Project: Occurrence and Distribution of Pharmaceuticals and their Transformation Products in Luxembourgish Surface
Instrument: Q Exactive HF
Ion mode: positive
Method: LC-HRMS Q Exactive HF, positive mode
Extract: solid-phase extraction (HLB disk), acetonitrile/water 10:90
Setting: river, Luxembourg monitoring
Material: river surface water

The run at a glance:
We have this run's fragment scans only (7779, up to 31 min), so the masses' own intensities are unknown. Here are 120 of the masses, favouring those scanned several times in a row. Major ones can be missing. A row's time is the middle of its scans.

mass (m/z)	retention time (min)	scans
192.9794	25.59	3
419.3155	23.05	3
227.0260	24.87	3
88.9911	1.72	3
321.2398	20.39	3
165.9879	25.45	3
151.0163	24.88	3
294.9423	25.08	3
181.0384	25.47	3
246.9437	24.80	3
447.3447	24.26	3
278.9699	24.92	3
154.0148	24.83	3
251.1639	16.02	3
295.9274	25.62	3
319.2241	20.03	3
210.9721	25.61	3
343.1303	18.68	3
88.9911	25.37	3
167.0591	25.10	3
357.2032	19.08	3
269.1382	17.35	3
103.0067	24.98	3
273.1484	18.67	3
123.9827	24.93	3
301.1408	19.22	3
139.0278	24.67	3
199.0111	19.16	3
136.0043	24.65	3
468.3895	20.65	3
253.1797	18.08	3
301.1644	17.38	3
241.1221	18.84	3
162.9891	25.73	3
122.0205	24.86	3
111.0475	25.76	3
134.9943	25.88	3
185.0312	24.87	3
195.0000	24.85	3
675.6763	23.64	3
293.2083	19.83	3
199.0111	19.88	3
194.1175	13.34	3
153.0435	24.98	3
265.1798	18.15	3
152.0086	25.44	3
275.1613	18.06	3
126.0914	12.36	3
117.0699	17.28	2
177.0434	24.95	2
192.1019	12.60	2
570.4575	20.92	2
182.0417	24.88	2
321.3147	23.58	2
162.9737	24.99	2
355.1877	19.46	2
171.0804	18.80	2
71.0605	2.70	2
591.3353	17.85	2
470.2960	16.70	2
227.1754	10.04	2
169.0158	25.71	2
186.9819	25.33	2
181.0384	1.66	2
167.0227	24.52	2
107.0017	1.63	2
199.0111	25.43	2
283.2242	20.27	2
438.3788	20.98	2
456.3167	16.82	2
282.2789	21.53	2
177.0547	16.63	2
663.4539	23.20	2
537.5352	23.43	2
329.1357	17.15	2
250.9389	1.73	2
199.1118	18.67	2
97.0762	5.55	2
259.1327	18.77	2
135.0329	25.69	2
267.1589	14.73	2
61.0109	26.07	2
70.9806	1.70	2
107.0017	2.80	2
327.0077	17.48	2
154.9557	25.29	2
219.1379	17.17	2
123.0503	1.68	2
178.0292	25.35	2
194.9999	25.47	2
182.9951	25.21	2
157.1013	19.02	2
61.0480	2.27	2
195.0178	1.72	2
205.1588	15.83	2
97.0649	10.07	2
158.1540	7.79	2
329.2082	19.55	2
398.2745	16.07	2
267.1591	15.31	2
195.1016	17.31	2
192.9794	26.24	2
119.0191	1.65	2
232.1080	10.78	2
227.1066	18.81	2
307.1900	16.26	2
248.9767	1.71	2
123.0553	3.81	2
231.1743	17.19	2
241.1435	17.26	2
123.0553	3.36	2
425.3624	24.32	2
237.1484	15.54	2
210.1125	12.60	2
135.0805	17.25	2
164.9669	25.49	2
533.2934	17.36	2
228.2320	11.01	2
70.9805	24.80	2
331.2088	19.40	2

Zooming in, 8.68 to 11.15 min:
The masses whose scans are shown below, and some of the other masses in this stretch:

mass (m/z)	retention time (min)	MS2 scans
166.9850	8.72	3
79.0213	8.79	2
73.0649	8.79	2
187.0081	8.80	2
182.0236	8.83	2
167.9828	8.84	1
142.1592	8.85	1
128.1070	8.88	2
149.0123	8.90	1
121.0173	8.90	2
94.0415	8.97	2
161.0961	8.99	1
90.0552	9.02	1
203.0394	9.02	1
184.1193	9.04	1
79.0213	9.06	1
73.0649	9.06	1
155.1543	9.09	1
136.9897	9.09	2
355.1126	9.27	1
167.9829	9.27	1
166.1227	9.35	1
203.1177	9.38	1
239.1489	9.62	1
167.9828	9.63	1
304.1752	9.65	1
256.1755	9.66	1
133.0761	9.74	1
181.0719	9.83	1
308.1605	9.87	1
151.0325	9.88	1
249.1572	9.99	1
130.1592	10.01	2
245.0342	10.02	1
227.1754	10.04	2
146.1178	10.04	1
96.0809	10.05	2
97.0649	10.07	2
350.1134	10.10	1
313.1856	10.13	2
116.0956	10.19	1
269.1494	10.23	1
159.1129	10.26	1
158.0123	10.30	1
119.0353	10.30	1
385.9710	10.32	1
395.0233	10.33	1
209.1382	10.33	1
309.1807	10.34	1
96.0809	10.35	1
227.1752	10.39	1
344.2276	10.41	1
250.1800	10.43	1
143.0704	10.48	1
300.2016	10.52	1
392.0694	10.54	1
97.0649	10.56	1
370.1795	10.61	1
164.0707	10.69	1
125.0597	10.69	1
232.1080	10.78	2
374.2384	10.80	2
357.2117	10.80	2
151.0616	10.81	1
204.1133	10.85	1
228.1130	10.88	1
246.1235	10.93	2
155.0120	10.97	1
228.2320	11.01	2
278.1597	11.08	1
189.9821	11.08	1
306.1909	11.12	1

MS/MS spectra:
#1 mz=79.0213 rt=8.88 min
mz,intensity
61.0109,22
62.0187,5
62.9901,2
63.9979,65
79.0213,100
Best structure, with high confidence: Dimethyl sulfoxide, C[S+](C)[O-] (C2H6OS, [M+H]+).
Fragment ions: 61.0109 C2H5S+ loss of H2O; 79.0213 C2H7OS+ precursor
Chance of each structure for C2H6OS [M+H]+: Dimethyl sulfoxide, C[S+](C)[O-], p=0.90; something else, p=0.10

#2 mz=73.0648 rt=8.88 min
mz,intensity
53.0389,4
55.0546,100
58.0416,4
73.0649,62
Ion C4H9O+, likely [M+H]+ of C4H8O; structure open. Class: Organooxygen compounds.
Fragment ions: 55.0546 C4H7+ loss of H2O; 73.0649 C4H9O+ precursor
Chance of each structure for C4H8O [M+H]+: Butanone, CCC(C)=O, p=0.47; 2-methylpropanal, CC(C)C=O, p=0.11; something else, p=0.42

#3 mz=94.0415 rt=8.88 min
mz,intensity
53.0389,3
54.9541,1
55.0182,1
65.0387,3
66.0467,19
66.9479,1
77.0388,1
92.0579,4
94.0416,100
Precursor loses CO to 66.0467. Fragments with one fitting formula: 77.0388 C6H5+, 65.0387 C5H5+, 55.0182 C3H3O+, 53.0389 C4H5+. Formula: undetermined. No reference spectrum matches.

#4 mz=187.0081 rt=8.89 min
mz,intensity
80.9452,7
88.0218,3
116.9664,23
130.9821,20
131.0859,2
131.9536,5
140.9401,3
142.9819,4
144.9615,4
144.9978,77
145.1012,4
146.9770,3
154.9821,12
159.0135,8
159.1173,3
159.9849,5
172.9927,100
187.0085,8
Precursor loses CH4O to 154.9821, C2H2O to 144.9978. Formula: undetermined. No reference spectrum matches.

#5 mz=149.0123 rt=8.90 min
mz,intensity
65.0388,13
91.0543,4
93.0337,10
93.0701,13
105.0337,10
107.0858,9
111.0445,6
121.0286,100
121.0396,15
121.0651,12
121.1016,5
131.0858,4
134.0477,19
Formula: undetermined. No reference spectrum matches.

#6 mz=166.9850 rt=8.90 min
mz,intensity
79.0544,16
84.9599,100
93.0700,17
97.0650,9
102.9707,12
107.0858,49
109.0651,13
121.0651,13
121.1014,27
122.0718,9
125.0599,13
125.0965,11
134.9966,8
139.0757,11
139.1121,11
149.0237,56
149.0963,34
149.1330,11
Formula: undetermined. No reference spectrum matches.

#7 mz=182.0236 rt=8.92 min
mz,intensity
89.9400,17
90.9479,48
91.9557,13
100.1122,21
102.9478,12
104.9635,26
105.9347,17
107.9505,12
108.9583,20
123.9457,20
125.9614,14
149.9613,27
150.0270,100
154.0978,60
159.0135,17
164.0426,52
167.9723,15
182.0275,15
Likely iron adduct ion: FeC4H14O4+.

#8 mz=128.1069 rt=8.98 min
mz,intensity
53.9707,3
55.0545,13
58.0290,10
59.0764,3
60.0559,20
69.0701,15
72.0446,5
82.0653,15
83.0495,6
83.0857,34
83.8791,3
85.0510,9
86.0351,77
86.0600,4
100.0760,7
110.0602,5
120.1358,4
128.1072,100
The ion is C7H14NO+.

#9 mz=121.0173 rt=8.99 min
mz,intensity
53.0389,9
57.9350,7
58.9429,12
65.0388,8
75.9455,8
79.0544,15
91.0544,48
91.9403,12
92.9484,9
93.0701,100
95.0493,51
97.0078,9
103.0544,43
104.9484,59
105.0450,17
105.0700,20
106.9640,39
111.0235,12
Formula: undetermined. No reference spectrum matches.

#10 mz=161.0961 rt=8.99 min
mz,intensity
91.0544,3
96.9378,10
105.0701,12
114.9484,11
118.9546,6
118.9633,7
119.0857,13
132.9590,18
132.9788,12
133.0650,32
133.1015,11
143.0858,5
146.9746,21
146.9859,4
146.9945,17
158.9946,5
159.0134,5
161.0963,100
The ion is C11H13O+.

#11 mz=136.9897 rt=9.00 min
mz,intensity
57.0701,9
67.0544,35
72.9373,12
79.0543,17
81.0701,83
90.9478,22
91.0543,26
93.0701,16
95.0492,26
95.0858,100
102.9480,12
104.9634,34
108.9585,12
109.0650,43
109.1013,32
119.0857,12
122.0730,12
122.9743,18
Likely iron adduct ion: FeC2H9O3+.

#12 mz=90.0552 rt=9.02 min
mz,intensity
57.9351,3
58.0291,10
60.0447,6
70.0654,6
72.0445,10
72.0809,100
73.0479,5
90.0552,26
Best ion formula, uncertain: C3H8NO2+. Much of the strong signal is not assigned to this ion.

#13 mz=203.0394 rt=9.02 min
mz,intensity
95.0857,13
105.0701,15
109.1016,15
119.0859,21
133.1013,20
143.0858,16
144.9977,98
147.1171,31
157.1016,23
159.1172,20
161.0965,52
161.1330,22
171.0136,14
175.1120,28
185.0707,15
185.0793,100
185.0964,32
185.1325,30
Precursor loses CH4O to 171.0136. Fragments with one fitting formula: 105.0701 C8H9+, 95.0857 C7H11+. Formula: undetermined. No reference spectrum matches.

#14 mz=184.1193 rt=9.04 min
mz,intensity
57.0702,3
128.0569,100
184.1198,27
Ion C7H14N5O+, likely [M+H]+ of C7H13N5O; structure open. Class: Triazines.
Chance of each structure for C7H13N5O [M+H]+: Terbutylazine-desethyl-2-hydroxy, CC(C)(C)Nc1nc(N)nc(O)n1, p=0.30; something else, p=0.70

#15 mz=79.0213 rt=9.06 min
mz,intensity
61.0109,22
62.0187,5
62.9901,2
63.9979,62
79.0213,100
Best structure, with high confidence: Dimethyl sulfoxide, C[S+](C)[O-] (C2H6OS, [M+H]+).
Fragment ions: 61.0109 C2H5S+ loss of H2O; 79.0213 C2H7OS+ precursor
Chance of each structure for C2H6OS [M+H]+: Dimethyl sulfoxide, C[S+](C)[O-], p=0.90; something else, p=0.10

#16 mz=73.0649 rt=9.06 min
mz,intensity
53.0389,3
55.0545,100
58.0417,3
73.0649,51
Ion C4H9O+, likely [M+H]+ of C4H8O; structure open. Class: Organooxygen compounds.
Fragment ions: 55.0545 C4H7+ loss of H2O; 73.0649 C4H9O+ precursor
Chance of each structure for C4H8O [M+H]+: Butanone, CCC(C)=O, p=0.47; 2-methylpropanal, CC(C)C=O, p=0.11; something else, p=0.42

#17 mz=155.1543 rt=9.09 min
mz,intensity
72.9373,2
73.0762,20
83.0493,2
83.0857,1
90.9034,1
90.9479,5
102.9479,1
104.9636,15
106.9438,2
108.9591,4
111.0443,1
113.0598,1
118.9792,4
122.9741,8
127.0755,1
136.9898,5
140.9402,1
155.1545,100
Best ion formula, uncertain: C9H19N2+. This spectrum alone may not be enough to confirm it.

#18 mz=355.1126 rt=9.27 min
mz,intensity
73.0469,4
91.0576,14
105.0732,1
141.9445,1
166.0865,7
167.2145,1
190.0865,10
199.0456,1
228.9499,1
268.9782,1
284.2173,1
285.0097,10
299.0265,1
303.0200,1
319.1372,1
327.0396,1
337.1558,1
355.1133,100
Reads as siloxane background ion.

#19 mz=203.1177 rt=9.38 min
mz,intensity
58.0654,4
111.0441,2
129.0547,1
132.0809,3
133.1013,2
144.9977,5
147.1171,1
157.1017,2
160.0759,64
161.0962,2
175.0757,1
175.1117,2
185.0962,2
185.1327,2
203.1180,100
Ion C12H15N2O+, likely [M+H]+ of C12H14N2O; structure open.
Fragment ions: 58.0654 C3H8N+; 132.0809 C9H10N+ loss of C3H5NO; 160.0759 C10H10NO+ loss of C2H5N; 203.1180 C12H15N2O+ precursor
Chance of each structure for C12H14N2O [M+H]+: 2'-methylspiro[1H-indole-3,3'-pyrrolidine]-2-one, CC1NCCC12C(=O)Nc1ccccc12, p=0.28; Coerulescine, CN1CCC2(C1)C(=O)Nc1ccccc12, p=0.05; something else, p=0.67

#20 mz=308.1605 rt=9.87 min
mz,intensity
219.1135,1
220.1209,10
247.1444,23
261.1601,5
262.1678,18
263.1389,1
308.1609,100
C15H22N3O4+ fits the precursor's mass; [M+H]+ of C15H21N3O4. Structure not assigned.
Fragment ions: 220.1209 C12H16N2O2+•; 247.1444 C14H19N2O2+ loss of CH3NO2; 263.1389 C14H19N2O3+ loss of CH3NO; 308.1609 C15H22N3O4+ precursor

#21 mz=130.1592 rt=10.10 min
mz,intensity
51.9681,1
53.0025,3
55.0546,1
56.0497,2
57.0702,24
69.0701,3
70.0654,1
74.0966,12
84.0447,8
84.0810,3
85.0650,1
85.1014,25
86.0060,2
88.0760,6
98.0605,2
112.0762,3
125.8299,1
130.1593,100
The ion is C8H20N+. Class: Organonitrogen compounds.
Fragment ions: 55.0546 C4H7+; 57.0702 C4H9+ loss of C4H11N; 69.0701 C5H9+; 74.0966 C4H12N+ loss of C4H8; 85.1014 C6H13+ loss of C2H7N; 130.1593 C8H20N+ precursor

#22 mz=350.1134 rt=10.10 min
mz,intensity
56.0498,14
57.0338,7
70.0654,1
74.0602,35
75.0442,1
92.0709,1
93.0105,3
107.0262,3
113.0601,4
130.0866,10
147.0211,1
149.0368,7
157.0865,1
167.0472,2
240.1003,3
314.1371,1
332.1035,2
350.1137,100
Formula candidates: C17H21NO5P+ 0.52. Top candidate: [M+H]+ of C17H20NO5P. Under C17H21NO5P+: fragment formulas: 332.1035 C17H19NO4P+, 167.0472 C5H12O4P+, 149.0368 C5H10O3P+, 130.0866 C6H12NO2+, 113.0601 C6H9O2+, 74.0602 C3H8NO+, 57.0338 C3H5O+, 56.0498 C3H6N+. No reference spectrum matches.

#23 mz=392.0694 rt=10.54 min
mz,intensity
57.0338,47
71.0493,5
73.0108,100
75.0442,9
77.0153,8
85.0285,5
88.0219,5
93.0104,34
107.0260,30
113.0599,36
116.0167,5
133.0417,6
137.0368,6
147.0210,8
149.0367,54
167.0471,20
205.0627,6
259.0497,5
Fragments with one fitting formula: 75.0442 C3H7O2+, 57.0338 C3H5O+. Formula: undetermined. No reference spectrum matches.

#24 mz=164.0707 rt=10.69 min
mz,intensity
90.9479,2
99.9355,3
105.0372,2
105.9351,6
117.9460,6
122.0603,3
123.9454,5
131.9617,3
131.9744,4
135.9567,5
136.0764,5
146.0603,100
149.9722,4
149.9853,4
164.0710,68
Ion C9H10NO2+, likely [M+H]+ of C9H9NO2; structure open.
Fragment ions: 136.0764 C8H10NO+ loss of CO; 146.0603 C9H8NO+ loss of H2O; 164.0710 C9H10NO2+ precursor

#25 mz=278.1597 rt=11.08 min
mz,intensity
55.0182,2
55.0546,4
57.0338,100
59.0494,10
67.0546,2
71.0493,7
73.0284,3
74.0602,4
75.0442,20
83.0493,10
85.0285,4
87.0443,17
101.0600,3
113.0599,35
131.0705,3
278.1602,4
Ion C12H24NO6+, likely [M+NH4]+ of C12H20O6; structure open.
Fragment ions: 57.0338 C3H5O+; 59.0494 C3H7O+; 71.0493 C4H7O+; 75.0442 C3H7O2+; 83.0493 C5H7O+; 85.0285 C4H5O2+; 87.0443 C4H7O2+; 113.0599 C6H9O2+; 278.1602 C12H24NO6+ precursor
Chance of each structure for C12H20O6 [M+NH4]+: Glycerol triglycidyl ether, C(OCC1CO1)C(COCC1CO1)OCC1CO1, p=0.41; CC1OC1OCC(COC1OC1C)OC1OC1C, p=0.06; 2-[1,3-bis(oxiran-2-ylmethoxy)propoxymethyl]oxirane, C(CC(OCC1CO1)OCC1CO1)OCC1CO1, p=0.05; 3-[1,3-bis(oxetan-3-yloxy)propan-2-yloxy]oxetane, C1OCC1OCC(COC1COC1)OC1COC1, p=0.04; C(CC1OCCC(OCC2CO2)O1)OCC1CO1, p=0.04; something else, p=0.40

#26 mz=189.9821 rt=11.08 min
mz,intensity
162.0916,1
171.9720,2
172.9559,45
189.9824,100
The ion is C7H6Cl2NO+. Class: Benzene and substituted derivatives.
Fragment ions: 171.9720 C7H4Cl2N+ loss of H2O; 172.9559 C7H3Cl2O+ loss of NH3; 189.9824 C7H6Cl2NO+ precursor

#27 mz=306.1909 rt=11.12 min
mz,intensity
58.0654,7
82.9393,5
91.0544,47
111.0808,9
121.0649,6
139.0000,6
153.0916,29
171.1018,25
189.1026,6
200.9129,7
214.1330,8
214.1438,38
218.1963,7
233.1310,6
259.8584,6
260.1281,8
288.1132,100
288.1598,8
Fragments with one fitting formula: 111.0808 C7H11O+, 91.0544 C7H7+, 58.0654 C3H8N+. Often a marker: 91.0544 (benzyl or tropylium); isomers are possible. Formula: undetermined. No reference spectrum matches.

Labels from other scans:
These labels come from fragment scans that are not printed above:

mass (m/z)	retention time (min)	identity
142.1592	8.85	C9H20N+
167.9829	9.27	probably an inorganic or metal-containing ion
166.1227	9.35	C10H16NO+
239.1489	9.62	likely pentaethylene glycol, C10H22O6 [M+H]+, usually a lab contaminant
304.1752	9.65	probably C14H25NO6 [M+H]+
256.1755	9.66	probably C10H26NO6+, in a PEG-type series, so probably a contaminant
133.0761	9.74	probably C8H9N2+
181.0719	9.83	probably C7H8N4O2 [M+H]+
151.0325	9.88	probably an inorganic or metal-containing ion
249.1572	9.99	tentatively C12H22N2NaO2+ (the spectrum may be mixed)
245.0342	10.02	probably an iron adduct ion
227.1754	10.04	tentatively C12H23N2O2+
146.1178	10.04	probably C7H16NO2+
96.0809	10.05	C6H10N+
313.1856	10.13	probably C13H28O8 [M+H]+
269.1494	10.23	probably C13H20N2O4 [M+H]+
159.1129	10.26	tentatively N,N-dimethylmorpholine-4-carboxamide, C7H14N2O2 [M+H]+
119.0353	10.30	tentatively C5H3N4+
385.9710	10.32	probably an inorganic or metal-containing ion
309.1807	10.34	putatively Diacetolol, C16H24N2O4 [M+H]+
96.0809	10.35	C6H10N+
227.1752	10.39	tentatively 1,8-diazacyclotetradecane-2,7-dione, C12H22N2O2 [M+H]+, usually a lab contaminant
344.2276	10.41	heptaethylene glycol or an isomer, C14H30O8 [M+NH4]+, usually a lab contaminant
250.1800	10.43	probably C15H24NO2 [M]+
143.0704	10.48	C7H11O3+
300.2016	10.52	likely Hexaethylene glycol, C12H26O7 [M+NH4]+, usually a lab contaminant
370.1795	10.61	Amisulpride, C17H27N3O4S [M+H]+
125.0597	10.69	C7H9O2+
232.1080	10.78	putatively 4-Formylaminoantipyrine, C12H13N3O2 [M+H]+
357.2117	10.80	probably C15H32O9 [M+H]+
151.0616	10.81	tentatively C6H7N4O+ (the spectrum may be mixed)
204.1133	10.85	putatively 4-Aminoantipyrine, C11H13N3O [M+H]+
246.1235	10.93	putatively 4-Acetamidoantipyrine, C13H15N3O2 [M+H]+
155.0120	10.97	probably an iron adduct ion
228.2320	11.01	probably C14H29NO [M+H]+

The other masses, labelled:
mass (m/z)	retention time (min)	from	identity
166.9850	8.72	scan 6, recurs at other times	no label (perhaps background, or a peak's tail)
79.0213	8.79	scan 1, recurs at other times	Dimethyl sulfoxide, C2H6OS [M+H]+, usually a lab contaminant (perhaps background, or a peak's tail)
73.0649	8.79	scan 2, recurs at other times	probably C4H8O [M+H]+ (perhaps background, or a peak's tail)
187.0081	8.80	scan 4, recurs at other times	no label (perhaps background, or a peak's tail)
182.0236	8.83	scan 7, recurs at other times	probably an iron adduct ion (perhaps background, or a peak's tail)
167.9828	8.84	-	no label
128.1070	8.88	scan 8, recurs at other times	probably C7H14NO+ (perhaps background, or a peak's tail)
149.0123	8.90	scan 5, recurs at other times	no label (perhaps background, or a peak's tail)
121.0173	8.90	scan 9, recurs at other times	no label (perhaps background, or a peak's tail)
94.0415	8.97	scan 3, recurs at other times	no label (perhaps background, or a peak's tail)
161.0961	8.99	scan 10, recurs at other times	probably C11H13O+ (perhaps background, or a peak's tail)
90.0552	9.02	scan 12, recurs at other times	tentatively C3H8NO2+ (the spectrum may be mixed) (perhaps background, or a peak's tail)
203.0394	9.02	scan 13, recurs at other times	no label (perhaps background, or a peak's tail)
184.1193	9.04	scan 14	probably C7H13N5O [M+H]+
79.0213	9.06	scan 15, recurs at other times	Dimethyl sulfoxide, C2H6OS [M+H]+, usually a lab contaminant (perhaps background, or a peak's tail)
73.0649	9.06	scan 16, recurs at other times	probably C4H8O [M+H]+ (perhaps background, or a peak's tail)
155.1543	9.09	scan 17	tentatively C9H19N2+
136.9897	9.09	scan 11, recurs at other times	probably an iron adduct ion (perhaps background, or a peak's tail)
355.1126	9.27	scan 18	probably a siloxane background ion
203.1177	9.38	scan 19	probably C12H14N2O [M+H]+
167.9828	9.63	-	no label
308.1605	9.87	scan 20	probably C15H21N3O4 [M+H]+
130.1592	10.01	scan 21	C8H20N+
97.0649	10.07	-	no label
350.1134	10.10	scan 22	no label
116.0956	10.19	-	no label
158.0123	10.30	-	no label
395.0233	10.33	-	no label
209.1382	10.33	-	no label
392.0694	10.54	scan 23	no label
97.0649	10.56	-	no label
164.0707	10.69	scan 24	probably C9H9NO2 [M+H]+
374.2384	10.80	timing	probably [M+NH4]+ of the molecule that gives 357.2117 (C15H32O9)
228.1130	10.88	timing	probably [M+H-H2O]+ of the molecule that gives 246.1235 (putatively 4-Acetamidoantipyrine)
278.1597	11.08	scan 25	probably C12H20O6 [M+NH4]+
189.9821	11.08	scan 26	C7H6Cl2NO+
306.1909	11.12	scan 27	no label

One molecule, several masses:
- At 10.80 min, 2 masses probably come from one molecule, C15H32O9: 357.2117 [M+H]+ and 374.2384 [M+NH4]+.
- At 10.93 min, 2 masses probably come from one molecule, putatively 4-Acetamidoantipyrine (C13H15N3O2): 246.1235 [M+H]+ and 228.1130 [M+H-H2O]+.